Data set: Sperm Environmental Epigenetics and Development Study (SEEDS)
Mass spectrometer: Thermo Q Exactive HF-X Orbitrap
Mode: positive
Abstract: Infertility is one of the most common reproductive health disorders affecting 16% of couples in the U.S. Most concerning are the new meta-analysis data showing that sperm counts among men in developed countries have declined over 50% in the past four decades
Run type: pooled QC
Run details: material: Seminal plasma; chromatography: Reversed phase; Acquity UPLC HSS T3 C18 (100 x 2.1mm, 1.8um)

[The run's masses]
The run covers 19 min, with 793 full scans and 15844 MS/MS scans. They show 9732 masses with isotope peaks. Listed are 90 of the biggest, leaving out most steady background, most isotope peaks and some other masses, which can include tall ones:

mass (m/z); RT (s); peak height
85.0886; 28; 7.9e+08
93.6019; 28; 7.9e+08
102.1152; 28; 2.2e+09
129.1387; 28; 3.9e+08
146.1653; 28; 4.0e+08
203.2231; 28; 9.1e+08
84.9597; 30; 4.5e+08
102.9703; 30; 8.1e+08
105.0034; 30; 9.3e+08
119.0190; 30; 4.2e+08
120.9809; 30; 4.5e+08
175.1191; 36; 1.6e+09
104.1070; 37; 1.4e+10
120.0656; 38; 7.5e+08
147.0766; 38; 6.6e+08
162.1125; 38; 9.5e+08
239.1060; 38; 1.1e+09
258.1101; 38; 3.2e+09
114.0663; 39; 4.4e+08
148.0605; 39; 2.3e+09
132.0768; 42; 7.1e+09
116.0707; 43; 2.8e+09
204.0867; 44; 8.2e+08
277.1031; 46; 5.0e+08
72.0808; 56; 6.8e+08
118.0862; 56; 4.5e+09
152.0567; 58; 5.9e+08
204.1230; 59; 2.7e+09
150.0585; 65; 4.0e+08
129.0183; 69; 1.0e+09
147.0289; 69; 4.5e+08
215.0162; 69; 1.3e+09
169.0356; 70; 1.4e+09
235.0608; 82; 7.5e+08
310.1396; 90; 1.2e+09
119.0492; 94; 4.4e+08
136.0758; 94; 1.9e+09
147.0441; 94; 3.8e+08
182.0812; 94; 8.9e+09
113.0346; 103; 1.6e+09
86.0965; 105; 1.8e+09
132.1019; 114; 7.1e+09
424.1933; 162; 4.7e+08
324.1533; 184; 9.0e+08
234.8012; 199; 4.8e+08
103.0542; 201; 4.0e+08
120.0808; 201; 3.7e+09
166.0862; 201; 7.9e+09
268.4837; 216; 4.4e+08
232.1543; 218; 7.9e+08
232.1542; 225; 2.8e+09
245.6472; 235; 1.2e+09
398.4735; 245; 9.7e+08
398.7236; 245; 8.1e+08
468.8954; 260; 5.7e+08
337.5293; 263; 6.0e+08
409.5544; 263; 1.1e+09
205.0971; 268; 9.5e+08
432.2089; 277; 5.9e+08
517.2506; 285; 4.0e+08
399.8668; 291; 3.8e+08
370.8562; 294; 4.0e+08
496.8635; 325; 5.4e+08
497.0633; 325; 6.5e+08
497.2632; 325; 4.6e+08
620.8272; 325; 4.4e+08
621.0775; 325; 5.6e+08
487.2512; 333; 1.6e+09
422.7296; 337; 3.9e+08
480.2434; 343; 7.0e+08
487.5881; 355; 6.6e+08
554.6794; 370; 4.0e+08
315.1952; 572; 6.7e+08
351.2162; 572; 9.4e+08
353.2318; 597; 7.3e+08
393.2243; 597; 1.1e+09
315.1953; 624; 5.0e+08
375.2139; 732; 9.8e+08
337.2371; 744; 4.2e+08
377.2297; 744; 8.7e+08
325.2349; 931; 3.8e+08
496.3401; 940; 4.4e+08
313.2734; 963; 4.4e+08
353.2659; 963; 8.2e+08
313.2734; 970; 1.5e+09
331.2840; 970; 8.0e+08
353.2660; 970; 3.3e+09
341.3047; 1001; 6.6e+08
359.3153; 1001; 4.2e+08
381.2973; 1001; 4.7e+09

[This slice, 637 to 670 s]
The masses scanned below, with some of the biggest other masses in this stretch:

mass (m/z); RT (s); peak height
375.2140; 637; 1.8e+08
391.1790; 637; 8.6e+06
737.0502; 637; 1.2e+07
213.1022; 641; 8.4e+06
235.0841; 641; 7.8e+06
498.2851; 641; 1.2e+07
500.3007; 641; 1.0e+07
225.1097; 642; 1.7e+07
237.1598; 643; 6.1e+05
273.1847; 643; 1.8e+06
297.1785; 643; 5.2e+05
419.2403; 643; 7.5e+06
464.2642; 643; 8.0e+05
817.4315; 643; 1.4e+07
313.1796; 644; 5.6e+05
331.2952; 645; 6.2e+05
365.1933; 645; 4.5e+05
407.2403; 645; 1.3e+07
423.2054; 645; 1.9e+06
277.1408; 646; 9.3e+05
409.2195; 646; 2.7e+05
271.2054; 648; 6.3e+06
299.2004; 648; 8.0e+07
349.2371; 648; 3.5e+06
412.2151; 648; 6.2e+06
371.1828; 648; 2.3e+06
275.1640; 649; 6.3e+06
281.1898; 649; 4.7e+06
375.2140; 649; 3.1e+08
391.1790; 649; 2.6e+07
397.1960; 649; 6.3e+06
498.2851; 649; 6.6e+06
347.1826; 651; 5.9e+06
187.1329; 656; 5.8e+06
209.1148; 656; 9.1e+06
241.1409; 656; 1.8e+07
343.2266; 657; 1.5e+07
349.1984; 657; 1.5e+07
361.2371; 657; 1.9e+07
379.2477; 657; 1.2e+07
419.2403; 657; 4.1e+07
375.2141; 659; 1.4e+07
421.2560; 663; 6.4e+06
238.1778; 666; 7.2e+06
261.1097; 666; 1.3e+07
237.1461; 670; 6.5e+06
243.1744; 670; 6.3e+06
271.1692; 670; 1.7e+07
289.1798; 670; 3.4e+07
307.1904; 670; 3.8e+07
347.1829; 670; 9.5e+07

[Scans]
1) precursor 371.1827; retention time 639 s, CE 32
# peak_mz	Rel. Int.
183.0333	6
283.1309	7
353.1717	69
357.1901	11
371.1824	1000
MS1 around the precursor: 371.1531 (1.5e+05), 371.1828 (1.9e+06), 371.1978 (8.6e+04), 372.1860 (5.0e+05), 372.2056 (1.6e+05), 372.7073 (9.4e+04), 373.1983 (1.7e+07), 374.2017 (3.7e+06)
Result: Ion C20H28NaO5+, likely [M+Na]+ of C20H28O5; structure open.
Assigned peaks: m/z 283.1309 C16H20NaO3+ (loss of C4H8O2); m/z 353.1717 C20H26NaO4+ (loss of H2O); m/z 371.1824 precursor
Structure candidates for C20H28O5 [M+Na]+, most likely first: Isocohumulone, CC(C)=CCC(=O)C1(O)C(O)=C(C(=O)C(C)C)C(=O)C1CC=C(C)C, p=16%; Elisapterosin A, CC1CC2C3C(C)(C)OC4(O)C(=O)C5(O)C(C)CCC1C25C(=O)C34C, p=3%; other, p=81%

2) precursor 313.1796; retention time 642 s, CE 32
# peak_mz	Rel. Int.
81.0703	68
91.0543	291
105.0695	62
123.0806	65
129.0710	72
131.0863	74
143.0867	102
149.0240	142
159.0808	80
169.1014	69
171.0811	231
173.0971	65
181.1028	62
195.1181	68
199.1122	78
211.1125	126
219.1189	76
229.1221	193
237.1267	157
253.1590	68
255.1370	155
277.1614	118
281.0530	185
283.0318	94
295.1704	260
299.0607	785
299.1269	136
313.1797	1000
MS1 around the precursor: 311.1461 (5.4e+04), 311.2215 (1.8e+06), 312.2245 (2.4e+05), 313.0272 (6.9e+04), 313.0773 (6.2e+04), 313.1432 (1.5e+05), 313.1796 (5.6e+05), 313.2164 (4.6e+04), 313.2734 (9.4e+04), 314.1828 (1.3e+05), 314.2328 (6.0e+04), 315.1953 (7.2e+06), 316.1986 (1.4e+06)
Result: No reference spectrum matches. No confident formula. Neutral losses: H2O to 295.1704. By mass alone: 169.1014 C13H13+, 123.0806 C8H11O+, 105.0695 C8H9+, 91.0543 C7H7+, 81.0703 C6H9+.

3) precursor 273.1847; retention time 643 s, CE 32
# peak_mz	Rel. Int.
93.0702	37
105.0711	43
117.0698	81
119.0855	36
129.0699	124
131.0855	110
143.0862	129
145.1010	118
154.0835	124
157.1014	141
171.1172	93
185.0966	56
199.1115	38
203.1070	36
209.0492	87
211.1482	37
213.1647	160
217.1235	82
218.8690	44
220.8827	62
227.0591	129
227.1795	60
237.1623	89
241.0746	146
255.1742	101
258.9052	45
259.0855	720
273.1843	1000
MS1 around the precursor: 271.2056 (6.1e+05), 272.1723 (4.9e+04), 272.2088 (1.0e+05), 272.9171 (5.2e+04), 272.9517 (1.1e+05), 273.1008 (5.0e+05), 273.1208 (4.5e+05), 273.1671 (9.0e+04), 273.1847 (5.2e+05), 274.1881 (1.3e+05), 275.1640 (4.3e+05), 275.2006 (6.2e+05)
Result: Composition C18H25O2+; not identified further. The spectrum may be mixed.

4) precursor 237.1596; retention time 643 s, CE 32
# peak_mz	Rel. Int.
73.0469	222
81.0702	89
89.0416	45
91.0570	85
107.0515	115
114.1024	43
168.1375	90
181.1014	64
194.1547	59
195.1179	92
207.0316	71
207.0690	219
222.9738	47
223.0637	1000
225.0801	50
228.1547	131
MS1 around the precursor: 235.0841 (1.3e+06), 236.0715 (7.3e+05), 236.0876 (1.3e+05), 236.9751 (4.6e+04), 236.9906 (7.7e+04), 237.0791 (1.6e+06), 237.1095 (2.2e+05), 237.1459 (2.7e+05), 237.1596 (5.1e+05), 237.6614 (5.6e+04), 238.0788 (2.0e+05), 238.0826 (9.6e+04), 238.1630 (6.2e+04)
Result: Likely siloxane background ion. The spectrum may be mixed.

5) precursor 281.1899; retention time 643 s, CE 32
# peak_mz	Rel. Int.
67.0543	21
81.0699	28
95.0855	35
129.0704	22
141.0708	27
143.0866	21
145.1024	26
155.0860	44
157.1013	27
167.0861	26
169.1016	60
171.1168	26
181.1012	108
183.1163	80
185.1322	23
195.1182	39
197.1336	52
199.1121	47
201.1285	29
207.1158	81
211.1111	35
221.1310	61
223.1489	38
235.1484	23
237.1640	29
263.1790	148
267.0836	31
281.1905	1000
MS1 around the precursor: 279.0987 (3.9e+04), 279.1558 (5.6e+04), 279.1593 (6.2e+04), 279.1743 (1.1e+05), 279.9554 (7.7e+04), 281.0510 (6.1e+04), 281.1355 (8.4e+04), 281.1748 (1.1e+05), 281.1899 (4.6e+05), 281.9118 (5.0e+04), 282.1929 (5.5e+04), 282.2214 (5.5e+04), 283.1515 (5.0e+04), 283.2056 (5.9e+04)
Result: Composition C20H25O+; not identified further.
Assigned peaks: m/z 67.0543 C5H7+; m/z 81.0699 C6H9+; m/z 95.0855 C7H11+; m/z 129.0704 C10H9+; m/z 141.0708 C11H9+; m/z 143.0866 C11H11+; m/z 155.0860 C12H11+; m/z 157.1013 C12H13+; m/z 167.0861 C13H11+; m/z 169.1016 C13H13+; m/z 171.1168 C13H15+; m/z 181.1012 C14H13+; m/z 183.1163 C14H15+ (loss of C6H10O); m/z 185.1322 C14H17+ (loss of C6H8O); m/z 199.1121 C14H15O+ (loss of C6H10); m/z 201.1285 C14H17O+ (loss of C6H8); m/z 211.1111 C15H15O+ (loss of C5H10); m/z 223.1489 C17H19+ (loss of C3H6O); m/z 235.1484 C18H19+ (loss of C2H6O); m/z 237.1640 C18H21+ (loss of C2H4O); m/z 263.1790 C20H23+ (loss of H2O); m/z 281.1905 precursor

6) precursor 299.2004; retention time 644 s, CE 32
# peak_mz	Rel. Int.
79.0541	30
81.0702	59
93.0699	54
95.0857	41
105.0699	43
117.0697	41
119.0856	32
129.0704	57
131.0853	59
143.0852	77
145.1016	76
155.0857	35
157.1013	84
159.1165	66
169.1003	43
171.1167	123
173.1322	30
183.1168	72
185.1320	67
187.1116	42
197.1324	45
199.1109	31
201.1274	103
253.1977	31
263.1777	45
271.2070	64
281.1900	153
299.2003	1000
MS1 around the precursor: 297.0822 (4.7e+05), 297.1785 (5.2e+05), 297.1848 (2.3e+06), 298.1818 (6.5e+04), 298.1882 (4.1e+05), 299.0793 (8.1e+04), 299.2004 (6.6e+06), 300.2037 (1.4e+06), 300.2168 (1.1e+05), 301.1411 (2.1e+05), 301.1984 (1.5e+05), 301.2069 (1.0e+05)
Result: Composition C20H27O2+; not identified further.
Assigned peaks: m/z 79.0541 C6H7+; m/z 81.0702 C6H9+; m/z 93.0699 C7H9+; m/z 95.0857 C7H11+; m/z 105.0699 C8H9+; m/z 117.0697 C9H9+; m/z 119.0856 C9H11+; m/z 129.0704 C10H9+; m/z 131.0853 C10H11+; m/z 143.0852 C11H11+; m/z 145.1016 C11H13+; m/z 155.0857 C12H11+; m/z 157.1013 C12H13+; m/z 159.1165 C12H15+; m/z 171.1167 C13H15+; m/z 173.1322 C13H17+; m/z 183.1168 C14H15+; m/z 185.1320 C14H17+; m/z 187.1116 C13H15O+; m/z 197.1324 C15H17+; m/z 199.1109 C14H15O+; m/z 201.1274 C14H17O+ (loss of C6H10O); m/z 281.1900 C20H25O+ (loss of H2O); m/z 299.2003 precursor

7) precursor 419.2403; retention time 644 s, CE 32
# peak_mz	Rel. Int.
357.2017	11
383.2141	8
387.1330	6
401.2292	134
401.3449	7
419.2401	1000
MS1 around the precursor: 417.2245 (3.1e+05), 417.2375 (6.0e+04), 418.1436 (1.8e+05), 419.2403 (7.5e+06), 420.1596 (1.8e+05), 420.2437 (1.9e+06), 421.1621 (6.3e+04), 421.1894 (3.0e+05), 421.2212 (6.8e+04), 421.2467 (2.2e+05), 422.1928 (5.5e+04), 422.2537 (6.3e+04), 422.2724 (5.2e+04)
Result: Ion C22H36NaO6+, likely [M+Na]+ of C22H36O6; structure open. A better scan would help confirm this.
Assigned peaks: m/z 401.2292 C22H34NaO5+ (loss of H2O); m/z 419.2401 precursor

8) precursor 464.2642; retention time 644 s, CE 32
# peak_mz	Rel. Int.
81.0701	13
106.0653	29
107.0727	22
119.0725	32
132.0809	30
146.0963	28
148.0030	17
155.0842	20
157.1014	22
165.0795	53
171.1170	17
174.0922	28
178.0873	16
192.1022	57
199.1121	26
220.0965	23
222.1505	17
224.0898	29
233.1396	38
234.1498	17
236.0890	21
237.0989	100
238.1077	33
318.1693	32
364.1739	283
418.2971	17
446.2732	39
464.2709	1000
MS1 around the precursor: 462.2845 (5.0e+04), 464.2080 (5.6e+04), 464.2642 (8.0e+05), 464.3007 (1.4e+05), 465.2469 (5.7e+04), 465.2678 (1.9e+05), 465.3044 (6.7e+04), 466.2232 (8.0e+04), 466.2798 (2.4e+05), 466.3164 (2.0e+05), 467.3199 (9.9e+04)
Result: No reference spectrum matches. No confident formula. By mass alone: 171.1170 C13H15+, 157.1014 C12H13+, 146.0963 C10H12N+, 132.0809 C9H10N+, 106.0653 C7H8N+.

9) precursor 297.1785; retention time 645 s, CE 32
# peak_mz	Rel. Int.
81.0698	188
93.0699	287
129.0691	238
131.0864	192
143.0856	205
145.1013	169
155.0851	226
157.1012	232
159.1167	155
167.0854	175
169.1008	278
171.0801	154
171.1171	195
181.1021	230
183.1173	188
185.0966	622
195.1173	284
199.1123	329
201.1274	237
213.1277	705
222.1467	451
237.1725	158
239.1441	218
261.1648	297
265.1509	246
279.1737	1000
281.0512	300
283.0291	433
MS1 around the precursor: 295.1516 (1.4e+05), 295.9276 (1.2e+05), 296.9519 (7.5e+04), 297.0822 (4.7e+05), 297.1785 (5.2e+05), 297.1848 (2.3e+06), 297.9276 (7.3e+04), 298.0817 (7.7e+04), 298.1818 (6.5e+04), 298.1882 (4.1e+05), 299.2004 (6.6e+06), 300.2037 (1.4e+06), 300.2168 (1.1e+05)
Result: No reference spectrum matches. No confident formula. Neutral losses: C2H5NO2 to 222.1467. By mass alone: 93.0699 C7H9+, 81.0698 C6H9+. The spectrum may be mixed.

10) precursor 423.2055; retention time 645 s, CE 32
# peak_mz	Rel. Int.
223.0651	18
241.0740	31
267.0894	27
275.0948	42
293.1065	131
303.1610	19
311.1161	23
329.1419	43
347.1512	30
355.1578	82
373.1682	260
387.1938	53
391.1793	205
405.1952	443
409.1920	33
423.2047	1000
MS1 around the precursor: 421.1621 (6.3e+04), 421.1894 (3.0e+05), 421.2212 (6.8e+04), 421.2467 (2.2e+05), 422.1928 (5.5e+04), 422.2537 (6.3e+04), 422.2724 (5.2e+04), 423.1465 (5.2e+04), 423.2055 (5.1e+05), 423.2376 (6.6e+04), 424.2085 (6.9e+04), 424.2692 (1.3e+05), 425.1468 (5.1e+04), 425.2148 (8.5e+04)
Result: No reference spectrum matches. No confident formula. Neutral losses: H2O to 405.1952, CH4O to 391.1793.

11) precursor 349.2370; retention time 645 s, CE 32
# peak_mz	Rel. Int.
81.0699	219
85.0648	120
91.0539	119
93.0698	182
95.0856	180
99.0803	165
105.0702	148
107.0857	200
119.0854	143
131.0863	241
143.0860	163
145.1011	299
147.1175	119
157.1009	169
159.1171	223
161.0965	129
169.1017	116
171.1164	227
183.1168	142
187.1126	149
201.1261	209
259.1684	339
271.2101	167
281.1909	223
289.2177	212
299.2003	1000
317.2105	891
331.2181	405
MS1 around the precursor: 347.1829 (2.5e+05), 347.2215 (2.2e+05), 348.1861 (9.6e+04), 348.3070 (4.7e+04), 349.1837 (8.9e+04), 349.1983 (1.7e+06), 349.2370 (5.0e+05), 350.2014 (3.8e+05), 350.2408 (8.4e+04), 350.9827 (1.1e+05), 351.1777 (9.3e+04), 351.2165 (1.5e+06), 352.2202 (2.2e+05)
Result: Composition C21H33O4+; not identified further.
Assigned peaks: m/z 81.0699 C6H9+; m/z 85.0648 C5H9O+; m/z 91.0539 C7H7+; m/z 93.0698 C7H9+; m/z 95.0856 C7H11+; m/z 99.0803 C6H11O+; m/z 105.0702 C8H9+; m/z 107.0857 C8H11+; m/z 119.0854 C9H11+; m/z 131.0863 C10H11+; m/z 143.0860 C11H11+; m/z 145.1011 C11H13+; m/z 147.1175 C11H15+; m/z 157.1009 C12H13+; m/z 159.1171 C12H15+; m/z 161.0965 C11H13O+; m/z 169.1017 C13H13+; m/z 171.1164 C13H15+; m/z 183.1168 C14H15+; m/z 187.1126 C13H15O+; m/z 281.1909 C20H25O+; m/z 299.2003 C20H27O2+; m/z 317.2105 C20H29O3+ (loss of CH4O)

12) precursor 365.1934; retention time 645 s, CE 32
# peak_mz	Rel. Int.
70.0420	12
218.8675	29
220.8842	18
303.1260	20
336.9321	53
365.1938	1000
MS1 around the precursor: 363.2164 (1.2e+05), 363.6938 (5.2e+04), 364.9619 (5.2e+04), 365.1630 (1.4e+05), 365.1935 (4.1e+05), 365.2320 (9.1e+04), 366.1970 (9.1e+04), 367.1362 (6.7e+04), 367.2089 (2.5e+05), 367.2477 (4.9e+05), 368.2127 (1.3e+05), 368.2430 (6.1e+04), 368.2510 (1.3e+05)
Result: Tentative composition C18H30NaO6+. Another ion of the same compound would help confirm this.

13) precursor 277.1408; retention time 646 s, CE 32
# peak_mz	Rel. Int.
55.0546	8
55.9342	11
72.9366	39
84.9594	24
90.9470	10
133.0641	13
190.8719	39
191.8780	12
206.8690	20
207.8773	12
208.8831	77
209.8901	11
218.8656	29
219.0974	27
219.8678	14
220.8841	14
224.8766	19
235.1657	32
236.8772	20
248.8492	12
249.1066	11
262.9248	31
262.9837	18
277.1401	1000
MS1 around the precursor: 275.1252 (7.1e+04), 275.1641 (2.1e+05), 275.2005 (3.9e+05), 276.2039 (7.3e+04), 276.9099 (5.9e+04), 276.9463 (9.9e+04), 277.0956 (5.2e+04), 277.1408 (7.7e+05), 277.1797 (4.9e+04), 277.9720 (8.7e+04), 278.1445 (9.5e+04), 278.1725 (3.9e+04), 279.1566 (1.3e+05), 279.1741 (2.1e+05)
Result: Likely inorganic or metal-containing ion.

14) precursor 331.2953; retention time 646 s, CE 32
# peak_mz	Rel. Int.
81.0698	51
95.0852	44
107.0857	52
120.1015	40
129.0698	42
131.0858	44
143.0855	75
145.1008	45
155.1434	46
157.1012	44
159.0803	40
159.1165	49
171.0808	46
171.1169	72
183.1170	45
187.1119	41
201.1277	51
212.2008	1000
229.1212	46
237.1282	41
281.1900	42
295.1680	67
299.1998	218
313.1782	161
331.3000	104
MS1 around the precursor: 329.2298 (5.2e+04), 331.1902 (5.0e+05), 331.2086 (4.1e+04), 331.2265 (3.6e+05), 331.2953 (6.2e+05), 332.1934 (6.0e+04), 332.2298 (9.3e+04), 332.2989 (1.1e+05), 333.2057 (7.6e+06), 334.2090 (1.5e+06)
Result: Ion C18H39N2O3+, likely [M]+ of C18H39N2O3; structure open. A better scan would help confirm this. The spectrum may be mixed.
Assigned peaks: m/z 81.0698 C6H9+; m/z 95.0852 C7H11+; m/z 107.0857 C8H11+; m/z 120.1015 C5H14NO2+; m/z 129.0698 C10H9+; m/z 131.0858 C10H11+; m/z 143.0855 C11H11+; m/z 145.1008 C11H13+; m/z 155.1434 C10H19O+; m/z 157.1012 C12H13+; m/z 159.1165 C12H15+; m/z 171.1169 C13H15+; m/z 212.2008 C13H26NO+
Structure candidates for C18H39N2O3 [M]+, most likely first: CCCCCCCCCC(=O)NCCC[N+](C)(C)CC(O)CO, p=46%; other, p=54%

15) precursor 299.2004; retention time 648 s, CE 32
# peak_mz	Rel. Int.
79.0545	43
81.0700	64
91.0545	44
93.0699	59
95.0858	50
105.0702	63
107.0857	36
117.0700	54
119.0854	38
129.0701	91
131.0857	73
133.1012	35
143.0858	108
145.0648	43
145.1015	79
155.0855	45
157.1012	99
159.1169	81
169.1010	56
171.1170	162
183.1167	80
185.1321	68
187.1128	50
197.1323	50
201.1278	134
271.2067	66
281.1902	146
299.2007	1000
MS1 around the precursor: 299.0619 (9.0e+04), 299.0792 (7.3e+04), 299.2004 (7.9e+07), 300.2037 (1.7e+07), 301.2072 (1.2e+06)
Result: Composition C20H27O2+; not identified further.
Assigned peaks: m/z 79.0545 C6H7+; m/z 81.0700 C6H9+; m/z 91.0545 C7H7+; m/z 93.0699 C7H9+; m/z 95.0858 C7H11+; m/z 105.0702 C8H9+; m/z 107.0857 C8H11+; m/z 117.0700 C9H9+; m/z 119.0854 C9H11+; m/z 129.0701 C10H9+; m/z 131.0857 C10H11+; m/z 133.1012 C10H13+; m/z 143.0858 C11H11+; m/z 145.0648 C10H9O+; m/z 145.1015 C11H13+; m/z 155.0855 C12H11+; m/z 157.1012 C12H13+; m/z 159.1169 C12H15+; m/z 169.1010 C13H13+; m/z 171.1170 C13H15+; m/z 183.1167 C14H15+; m/z 185.1321 C14H17+; m/z 187.1128 C13H15O+; m/z 197.1323 C15H17+; m/z 201.1278 C14H17O+ (loss of C6H10O); m/z 271.2067 C19H27O+ (loss of CO); m/z 281.1902 C20H25O+ (loss of H2O); m/z 299.2007 precursor

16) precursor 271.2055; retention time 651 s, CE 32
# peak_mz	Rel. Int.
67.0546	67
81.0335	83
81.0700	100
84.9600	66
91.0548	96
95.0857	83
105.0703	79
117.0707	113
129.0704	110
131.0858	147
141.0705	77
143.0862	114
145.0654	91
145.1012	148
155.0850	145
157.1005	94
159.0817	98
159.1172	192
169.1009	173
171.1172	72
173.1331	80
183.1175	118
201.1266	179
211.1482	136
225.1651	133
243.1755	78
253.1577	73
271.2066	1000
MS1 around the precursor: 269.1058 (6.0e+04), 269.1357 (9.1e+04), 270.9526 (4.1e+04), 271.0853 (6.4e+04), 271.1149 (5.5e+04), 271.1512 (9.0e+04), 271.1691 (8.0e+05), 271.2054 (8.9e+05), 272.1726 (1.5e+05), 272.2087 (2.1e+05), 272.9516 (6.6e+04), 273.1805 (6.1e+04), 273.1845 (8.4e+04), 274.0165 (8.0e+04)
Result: Composition C19H27O+; not identified further.
Assigned peaks: m/z 67.0546 C5H7+; m/z 81.0335 C5H5O+; m/z 81.0700 C6H9+; m/z 91.0548 C7H7+; m/z 95.0857 C7H11+; m/z 105.0703 C8H9+; m/z 117.0707 C9H9+; m/z 129.0704 C10H9+; m/z 131.0858 C10H11+; m/z 141.0705 C11H9+; m/z 143.0862 C11H11+; m/z 145.0654 C10H9O+; m/z 145.1012 C11H13+; m/z 155.0850 C12H11+; m/z 157.1005 C12H13+; m/z 159.1172 C12H15+; m/z 169.1009 C13H13+; m/z 171.1172 C13H15+; m/z 173.1331 C13H17+ (loss of C6H10O); m/z 183.1175 C14H15+ (loss of C5H12O); m/z 201.1266 C14H17O+ (loss of C5H10); m/z 211.1482 C16H19+ (loss of C3H8O); m/z 243.1755 C17H23O+ (loss of C2H4); m/z 271.2066 precursor

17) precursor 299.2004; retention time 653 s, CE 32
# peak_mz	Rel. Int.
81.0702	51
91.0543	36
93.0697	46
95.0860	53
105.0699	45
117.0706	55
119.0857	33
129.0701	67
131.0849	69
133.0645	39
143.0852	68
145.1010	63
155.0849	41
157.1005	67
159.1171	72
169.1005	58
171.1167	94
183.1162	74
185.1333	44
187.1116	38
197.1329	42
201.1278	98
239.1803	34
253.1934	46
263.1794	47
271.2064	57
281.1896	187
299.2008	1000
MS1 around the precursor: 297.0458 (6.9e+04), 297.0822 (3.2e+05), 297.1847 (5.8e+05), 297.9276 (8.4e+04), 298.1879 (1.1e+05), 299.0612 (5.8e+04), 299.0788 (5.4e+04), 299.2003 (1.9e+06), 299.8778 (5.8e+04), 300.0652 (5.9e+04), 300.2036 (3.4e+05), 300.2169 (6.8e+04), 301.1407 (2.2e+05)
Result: Composition C20H27O2+; not identified further.
Assigned peaks: m/z 81.0702 C6H9+; m/z 91.0543 C7H7+; m/z 93.0697 C7H9+; m/z 95.0860 C7H11+; m/z 105.0699 C8H9+; m/z 117.0706 C9H9+; m/z 119.0857 C9H11+; m/z 129.0701 C10H9+; m/z 131.0849 C10H11+; m/z 133.0645 C9H9O+; m/z 143.0852 C11H11+; m/z 145.1010 C11H13+; m/z 155.0849 C12H11+; m/z 157.1005 C12H13+; m/z 159.1171 C12H15+; m/z 169.1005 C13H13+; m/z 171.1167 C13H15+; m/z 183.1162 C14H15+; m/z 185.1333 C14H17+; m/z 187.1116 C13H15O+; m/z 197.1329 C15H17+; m/z 201.1278 C14H17O+ (loss of C6H10O); m/z 239.1803 C18H23+ (loss of C2H4O2); m/z 263.1794 C20H23+ (loss of 2 H2O); m/z 271.2064 C19H27O+ (loss of CO); m/z 281.1896 C20H25O+ (loss of H2O); m/z 299.2008 precursor

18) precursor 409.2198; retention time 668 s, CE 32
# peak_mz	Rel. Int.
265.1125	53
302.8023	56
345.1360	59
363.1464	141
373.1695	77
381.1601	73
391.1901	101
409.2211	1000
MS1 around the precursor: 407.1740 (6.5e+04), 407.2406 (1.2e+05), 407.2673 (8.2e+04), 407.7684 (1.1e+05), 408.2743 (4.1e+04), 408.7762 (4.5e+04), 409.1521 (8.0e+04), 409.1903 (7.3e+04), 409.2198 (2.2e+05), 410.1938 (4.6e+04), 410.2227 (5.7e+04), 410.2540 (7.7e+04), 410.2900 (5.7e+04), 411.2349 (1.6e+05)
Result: Tentative composition C20H34NaO7+. Another ion of the same compound would help confirm this.

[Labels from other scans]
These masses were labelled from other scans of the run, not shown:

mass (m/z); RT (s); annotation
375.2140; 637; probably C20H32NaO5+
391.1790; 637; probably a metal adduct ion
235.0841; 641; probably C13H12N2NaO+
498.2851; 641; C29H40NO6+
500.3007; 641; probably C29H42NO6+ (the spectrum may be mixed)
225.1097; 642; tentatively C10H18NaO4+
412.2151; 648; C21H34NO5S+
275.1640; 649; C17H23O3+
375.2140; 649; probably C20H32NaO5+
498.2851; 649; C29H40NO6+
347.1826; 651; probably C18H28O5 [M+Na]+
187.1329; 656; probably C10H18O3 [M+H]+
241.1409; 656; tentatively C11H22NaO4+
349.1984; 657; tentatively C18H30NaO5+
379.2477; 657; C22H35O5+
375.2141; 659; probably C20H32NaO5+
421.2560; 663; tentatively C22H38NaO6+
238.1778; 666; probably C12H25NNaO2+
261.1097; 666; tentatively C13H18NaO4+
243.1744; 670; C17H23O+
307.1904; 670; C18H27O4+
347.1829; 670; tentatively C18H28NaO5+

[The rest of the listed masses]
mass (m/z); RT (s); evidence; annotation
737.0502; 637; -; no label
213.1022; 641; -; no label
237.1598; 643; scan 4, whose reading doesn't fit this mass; no label
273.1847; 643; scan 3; probably C18H25O2+ (the spectrum may be mixed)
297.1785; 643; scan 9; no label
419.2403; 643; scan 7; probably C22H36O6 [M+Na]+
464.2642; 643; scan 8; no label
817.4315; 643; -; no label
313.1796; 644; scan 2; no label
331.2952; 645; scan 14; probably C18H39N2O3 [M]+ (the spectrum may be mixed)
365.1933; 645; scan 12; tentatively C18H30NaO6+
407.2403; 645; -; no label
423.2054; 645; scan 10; no label
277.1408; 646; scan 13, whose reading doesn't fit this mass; no label
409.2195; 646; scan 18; tentatively C20H34NaO7+
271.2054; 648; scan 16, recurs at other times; C19H27O+ (perhaps background, or a peak's tail)
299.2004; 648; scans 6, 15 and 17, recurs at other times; C20H27O2+ (perhaps background, or a peak's tail)
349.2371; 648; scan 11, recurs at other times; C21H33O4+ (perhaps background, or a peak's tail)
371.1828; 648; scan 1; probably C20H28O5 [M+Na]+
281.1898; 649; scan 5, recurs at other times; C20H25O+ (perhaps background, or a peak's tail)
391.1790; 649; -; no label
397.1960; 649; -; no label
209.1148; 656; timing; probably [M+Na]+ of the molecule that gives 187.1329 (C10H18O3)
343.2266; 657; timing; probably [M+H-2H2O]+ of the molecule that gives 379.2477 (C22H34O5)
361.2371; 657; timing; probably [M+H-H2O]+ of the molecule that gives 379.2477 (C22H34O5)
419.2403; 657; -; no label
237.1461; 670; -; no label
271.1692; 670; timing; probably [M+H-2H2O]+ of the molecule that gives 307.1904 (C18H26O4)
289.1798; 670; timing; probably [M+H-H2O]+ of the molecule that gives 307.1904 (C18H26O4)

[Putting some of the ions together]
- At 656 s, 2 masses probably come from one molecule, C10H18O3: 187.1329 [M+H]+ and 209.1148 [M+Na]+.
- At 657 s, 3 masses probably come from one molecule, C22H34O5: 379.2477 [M+H]+, 361.2371 [M+H-H2O]+ and 343.2266 [M+H-2H2O]+.
- At 670 s, 3 masses probably come from one molecule, C18H26O4: 307.1904 [M+H]+, 289.1798 [M+H-H2O]+ and 271.1692 [M+H-2H2O]+.